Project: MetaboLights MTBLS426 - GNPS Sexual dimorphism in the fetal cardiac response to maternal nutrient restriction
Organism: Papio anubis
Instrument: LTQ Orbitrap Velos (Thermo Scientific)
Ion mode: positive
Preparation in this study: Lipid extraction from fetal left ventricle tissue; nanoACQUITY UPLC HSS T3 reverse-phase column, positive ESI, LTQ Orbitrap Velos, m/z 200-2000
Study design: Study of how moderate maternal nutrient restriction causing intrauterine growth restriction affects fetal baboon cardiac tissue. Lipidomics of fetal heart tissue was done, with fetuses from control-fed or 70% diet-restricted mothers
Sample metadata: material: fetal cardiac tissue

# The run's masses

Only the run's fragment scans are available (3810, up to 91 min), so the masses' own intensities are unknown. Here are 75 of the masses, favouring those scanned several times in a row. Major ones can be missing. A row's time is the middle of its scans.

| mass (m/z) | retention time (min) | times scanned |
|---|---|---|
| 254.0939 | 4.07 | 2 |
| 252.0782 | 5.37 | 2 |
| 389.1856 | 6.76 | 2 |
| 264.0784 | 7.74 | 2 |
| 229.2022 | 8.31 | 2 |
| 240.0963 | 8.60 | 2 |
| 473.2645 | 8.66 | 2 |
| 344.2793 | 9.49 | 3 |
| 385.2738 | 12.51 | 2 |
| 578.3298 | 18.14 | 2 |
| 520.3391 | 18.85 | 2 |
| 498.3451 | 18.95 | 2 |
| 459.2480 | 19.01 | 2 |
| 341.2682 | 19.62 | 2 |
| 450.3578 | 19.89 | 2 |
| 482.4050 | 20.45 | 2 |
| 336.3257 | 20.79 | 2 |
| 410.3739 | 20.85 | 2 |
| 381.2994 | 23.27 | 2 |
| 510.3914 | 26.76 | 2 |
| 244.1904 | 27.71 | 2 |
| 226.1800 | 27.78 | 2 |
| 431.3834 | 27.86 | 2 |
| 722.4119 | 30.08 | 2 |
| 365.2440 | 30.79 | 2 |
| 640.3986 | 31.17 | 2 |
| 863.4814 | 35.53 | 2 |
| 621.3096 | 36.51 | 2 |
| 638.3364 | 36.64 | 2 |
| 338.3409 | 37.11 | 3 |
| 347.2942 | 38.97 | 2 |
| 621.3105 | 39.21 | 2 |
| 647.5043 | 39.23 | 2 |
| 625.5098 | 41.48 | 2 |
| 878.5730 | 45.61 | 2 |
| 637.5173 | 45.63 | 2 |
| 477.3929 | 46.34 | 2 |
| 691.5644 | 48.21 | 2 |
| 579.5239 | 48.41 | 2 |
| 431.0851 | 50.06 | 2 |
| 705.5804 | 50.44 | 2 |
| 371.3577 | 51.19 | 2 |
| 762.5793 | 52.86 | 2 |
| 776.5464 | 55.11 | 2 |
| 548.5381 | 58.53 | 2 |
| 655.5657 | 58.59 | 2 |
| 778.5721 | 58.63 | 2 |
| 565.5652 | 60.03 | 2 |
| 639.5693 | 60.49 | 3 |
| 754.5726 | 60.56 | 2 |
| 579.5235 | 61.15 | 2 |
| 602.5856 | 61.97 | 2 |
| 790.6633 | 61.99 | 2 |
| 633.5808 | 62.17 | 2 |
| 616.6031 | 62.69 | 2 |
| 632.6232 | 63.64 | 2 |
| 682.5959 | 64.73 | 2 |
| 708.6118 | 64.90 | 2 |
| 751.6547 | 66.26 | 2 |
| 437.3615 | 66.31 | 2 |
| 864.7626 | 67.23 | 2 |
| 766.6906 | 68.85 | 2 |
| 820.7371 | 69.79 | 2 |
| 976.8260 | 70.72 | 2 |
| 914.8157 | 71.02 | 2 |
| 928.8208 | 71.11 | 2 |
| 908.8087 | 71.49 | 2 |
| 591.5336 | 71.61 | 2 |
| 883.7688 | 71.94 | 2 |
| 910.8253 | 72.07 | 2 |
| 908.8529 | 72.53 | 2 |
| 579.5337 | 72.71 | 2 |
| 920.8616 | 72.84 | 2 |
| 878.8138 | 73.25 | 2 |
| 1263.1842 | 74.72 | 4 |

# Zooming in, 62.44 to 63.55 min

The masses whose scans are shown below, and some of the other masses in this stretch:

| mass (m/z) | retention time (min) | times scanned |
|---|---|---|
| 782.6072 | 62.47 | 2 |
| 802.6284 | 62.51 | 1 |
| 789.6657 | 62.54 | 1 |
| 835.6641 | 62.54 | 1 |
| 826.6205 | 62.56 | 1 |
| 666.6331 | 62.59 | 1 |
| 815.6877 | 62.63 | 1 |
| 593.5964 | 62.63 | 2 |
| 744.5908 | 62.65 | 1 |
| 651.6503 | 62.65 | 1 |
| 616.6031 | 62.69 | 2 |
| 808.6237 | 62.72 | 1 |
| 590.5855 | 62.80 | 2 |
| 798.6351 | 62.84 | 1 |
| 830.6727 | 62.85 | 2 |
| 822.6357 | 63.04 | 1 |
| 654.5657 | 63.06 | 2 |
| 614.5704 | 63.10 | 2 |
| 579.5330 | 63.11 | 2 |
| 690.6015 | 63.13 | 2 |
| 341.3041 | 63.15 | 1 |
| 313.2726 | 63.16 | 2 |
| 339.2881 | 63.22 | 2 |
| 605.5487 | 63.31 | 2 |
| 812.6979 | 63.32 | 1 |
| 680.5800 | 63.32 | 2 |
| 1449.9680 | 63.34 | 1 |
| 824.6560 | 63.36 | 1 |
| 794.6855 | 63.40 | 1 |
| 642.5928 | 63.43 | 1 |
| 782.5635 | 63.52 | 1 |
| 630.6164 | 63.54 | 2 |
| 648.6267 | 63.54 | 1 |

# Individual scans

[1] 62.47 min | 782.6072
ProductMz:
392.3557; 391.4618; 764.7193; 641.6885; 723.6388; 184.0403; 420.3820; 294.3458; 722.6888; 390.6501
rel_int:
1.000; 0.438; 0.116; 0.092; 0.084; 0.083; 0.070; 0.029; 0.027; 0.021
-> Composition C45H85NO7P+; not identified further. Class: Glycerophospholipids. A better scan would help confirm this.

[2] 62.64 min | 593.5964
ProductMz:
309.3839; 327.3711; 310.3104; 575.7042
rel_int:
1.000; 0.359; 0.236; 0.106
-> Best ion formula, uncertain: C38H77N2O2+. A better scan would help confirm this. Some main peaks are unassigned, so the spectrum may be mixed.

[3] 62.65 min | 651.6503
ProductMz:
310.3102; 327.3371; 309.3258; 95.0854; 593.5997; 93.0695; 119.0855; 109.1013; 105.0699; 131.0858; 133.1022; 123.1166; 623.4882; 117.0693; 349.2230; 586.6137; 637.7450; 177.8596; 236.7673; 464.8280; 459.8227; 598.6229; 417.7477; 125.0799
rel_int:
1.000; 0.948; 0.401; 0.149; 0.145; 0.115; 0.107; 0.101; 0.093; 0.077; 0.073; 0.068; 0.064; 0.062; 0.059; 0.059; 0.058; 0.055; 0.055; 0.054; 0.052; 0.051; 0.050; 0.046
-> Fragments with one fitting formula: 119.0855 C9H11+, 109.1013 C8H13+, 105.0699 C8H9+, 95.0854 C7H11+, 93.0695 C7H9+. No formula scored well. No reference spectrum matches.

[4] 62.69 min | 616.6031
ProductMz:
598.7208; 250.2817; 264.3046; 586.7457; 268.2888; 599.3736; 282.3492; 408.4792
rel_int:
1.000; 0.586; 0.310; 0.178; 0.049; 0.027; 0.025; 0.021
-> Composition C41H78NO2+; not identified further. A better scan would help confirm this. Some main peaks are unassigned, so the spectrum may be mixed.

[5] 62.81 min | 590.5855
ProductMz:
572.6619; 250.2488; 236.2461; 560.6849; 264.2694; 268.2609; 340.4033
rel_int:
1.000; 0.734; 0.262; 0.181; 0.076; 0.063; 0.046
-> Best ion formula, uncertain: C39H76NO2+. Some main peaks are unassigned, so the spectrum may be mixed.

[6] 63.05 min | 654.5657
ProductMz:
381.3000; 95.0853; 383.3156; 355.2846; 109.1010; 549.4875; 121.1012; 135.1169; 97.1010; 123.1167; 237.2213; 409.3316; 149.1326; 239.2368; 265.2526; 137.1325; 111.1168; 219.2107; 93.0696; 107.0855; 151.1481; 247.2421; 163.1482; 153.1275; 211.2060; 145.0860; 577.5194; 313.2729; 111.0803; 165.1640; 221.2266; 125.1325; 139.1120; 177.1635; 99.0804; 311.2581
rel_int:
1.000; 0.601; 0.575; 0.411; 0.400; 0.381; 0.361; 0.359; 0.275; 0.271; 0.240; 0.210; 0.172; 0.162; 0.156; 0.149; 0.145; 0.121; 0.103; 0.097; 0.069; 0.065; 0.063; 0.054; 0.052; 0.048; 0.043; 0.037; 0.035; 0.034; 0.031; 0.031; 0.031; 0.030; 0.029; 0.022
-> Peaks explained: 383.3156 C23H43O4+, 381.3000 C23H41O4+, 95.0853 C7H11+. Best ion formula, uncertain: C39H76NO6+.

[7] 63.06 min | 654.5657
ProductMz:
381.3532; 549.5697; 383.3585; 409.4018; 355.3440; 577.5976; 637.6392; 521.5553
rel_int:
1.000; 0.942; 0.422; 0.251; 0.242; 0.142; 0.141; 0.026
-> Composition C39H76NO6+; not identified further. A better scan would help confirm this.

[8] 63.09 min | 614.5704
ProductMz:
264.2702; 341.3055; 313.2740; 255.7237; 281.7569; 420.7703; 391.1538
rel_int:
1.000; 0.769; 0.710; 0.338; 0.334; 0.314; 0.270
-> Fragment formulas: 341.3055 C21H41O3+, 313.2740 C19H37O3+. Best ion formula, uncertain: C37H76NO5+.

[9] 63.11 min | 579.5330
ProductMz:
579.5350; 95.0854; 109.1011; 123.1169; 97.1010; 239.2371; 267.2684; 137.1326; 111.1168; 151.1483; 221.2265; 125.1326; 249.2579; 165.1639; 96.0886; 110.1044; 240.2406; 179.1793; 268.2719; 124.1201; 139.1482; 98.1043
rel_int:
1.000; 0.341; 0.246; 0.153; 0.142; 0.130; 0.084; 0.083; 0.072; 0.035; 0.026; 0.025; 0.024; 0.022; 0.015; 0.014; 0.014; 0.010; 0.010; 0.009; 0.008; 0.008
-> Fragment formulas: 123.1169 C9H15+, 109.1011 C8H13+, 95.0854 C7H11+. Best ion formula, uncertain: C37H71O4+.

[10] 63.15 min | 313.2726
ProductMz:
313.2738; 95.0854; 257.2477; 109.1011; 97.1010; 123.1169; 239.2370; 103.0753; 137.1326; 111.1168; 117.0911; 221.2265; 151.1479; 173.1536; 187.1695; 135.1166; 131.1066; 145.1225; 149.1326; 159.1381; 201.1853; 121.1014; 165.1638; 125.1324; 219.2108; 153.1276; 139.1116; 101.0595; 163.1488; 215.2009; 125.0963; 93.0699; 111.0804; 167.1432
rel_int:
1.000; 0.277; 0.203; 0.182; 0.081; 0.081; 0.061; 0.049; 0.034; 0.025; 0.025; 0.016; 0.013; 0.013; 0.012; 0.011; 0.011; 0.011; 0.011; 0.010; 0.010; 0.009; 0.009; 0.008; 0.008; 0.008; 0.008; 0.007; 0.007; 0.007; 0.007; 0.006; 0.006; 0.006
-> Fragment formulas: 257.2477 C16H33O2+, 109.1011 C8H13+, 97.1010 C7H13+, 95.0854 C7H11+. Composition C19H37O3+; not identified further. May be an in-source fragment.

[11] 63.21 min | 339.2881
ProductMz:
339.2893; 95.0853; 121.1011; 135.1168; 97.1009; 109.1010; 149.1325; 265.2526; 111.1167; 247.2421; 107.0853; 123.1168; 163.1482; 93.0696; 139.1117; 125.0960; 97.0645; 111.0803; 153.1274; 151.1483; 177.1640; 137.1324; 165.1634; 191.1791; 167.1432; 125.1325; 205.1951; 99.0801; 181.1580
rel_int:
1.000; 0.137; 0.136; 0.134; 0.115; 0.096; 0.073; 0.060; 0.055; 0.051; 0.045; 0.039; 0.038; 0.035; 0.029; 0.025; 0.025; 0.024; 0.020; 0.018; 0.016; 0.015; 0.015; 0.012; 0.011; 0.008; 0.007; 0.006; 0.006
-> Peaks explained: 135.1168 C10H15+, 121.1011 C9H13+, 95.0853 C7H11+. Likely formula C21H40O4 ([M+H-H2O]+, ion C21H39O3+).

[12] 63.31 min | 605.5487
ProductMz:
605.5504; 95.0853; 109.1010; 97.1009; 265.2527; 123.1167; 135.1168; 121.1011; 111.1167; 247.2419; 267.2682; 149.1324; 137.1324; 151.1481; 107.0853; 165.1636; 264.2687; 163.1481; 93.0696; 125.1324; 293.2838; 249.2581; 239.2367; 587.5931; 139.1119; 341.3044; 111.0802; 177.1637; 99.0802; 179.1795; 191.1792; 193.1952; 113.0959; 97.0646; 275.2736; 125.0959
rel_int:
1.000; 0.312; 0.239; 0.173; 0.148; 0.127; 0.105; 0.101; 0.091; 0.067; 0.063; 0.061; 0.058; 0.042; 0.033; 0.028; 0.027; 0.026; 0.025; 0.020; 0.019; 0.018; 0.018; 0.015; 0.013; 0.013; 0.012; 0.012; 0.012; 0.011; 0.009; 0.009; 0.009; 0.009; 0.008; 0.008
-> Fragments: 265.2527 C18H33O+, 135.1168 C10H15+, 123.1167 C9H15+, 109.1010 C8H13+, 97.1009 C7H13+, 95.0853 C7H11+. Composition C39H73O4+; not identified further.

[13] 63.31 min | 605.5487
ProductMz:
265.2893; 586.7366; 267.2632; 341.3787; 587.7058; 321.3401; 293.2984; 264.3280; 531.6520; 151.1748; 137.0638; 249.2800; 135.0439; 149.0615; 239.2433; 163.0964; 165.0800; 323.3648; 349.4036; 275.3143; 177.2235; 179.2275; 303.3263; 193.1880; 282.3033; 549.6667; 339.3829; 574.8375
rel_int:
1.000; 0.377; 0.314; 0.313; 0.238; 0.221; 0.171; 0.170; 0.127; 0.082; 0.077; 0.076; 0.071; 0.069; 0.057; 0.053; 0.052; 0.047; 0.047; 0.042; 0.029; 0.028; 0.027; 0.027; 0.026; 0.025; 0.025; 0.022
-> Peaks explained: 341.3787 C23H49O+, 265.2893 C19H37+. Best ion formula, uncertain: C39H73O4+.

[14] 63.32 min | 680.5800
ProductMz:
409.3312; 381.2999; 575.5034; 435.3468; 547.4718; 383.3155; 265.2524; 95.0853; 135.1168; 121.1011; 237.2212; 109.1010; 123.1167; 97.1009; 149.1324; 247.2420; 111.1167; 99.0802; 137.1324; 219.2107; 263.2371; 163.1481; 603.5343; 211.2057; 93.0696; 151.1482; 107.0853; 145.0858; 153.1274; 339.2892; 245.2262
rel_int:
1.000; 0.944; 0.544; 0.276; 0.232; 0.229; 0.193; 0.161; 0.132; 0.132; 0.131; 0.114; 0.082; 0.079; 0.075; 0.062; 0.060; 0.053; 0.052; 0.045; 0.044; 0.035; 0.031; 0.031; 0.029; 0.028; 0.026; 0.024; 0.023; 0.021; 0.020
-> Fragments: 575.5034 C37H67O4+, 547.4718 C35H63O4+, 435.3468 C27H47O4+, 409.3312 C25H45O4+, 383.3155 C23H43O4+, 381.2999 C23H41O4+. [M+NH4]+ of TG 38:2, C41H74O6 (rule-based lipid annotation).

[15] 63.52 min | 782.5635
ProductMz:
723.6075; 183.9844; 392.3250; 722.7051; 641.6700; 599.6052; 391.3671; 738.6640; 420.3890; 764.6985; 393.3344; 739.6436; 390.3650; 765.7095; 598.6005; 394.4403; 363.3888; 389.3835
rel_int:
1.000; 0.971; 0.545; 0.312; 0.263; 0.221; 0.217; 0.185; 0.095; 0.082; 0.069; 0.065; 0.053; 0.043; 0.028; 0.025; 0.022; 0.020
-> Best ion formula, uncertain: C44H81NO8P+. A better scan would help confirm this.

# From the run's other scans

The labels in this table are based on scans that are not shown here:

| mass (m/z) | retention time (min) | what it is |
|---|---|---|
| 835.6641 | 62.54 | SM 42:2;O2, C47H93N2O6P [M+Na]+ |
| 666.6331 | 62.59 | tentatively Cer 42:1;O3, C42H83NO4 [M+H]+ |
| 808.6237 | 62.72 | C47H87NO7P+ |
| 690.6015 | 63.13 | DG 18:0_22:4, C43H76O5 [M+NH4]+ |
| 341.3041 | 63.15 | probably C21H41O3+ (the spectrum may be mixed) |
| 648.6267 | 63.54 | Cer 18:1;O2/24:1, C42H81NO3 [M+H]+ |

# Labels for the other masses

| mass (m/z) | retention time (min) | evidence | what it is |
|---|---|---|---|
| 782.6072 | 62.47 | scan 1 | probably C45H85NO7P+ |
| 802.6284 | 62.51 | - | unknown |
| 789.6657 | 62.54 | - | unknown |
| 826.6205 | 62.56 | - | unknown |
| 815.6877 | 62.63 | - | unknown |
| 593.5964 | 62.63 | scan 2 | tentatively C38H77N2O2+ (the spectrum may be mixed) |
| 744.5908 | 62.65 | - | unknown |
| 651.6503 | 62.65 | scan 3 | unknown |
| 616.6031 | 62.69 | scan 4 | probably C41H78NO2+ (the spectrum may be mixed) |
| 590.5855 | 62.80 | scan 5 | tentatively C39H76NO2+ (the spectrum may be mixed) |
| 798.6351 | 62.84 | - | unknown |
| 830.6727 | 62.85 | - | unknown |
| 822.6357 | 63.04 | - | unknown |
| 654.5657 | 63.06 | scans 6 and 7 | tentatively C39H76NO6+ |
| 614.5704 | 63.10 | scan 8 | tentatively C37H76NO5+ |
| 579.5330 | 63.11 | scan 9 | tentatively C37H71O4+ |
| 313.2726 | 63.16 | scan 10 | C19H37O3+ |
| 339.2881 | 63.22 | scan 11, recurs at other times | probably C21H40O4 [M+H-H2O]+ (perhaps background, or a peak's tail) |
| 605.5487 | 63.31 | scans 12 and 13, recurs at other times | C39H73O4+ (perhaps background, or a peak's tail) |
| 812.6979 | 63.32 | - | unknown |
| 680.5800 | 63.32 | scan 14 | TG 38:2, C41H74O6 [M+NH4]+ |
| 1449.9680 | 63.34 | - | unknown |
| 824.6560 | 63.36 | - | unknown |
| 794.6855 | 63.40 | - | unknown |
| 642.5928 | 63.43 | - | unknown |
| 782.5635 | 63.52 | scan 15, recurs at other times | tentatively C44H81NO8P+ (perhaps background, or a peak's tail) |
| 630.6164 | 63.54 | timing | probably [M+H-H2O]+ of the molecule that gives 648.6267 (Cer 18:1;O2/24:1) |

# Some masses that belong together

- At 63.54 min, 2 masses probably come from one molecule, Cer 18:1;O2/24:1 (C42H81NO3): 648.6267 [M+H]+ and 630.6164 [M+H-H2O]+.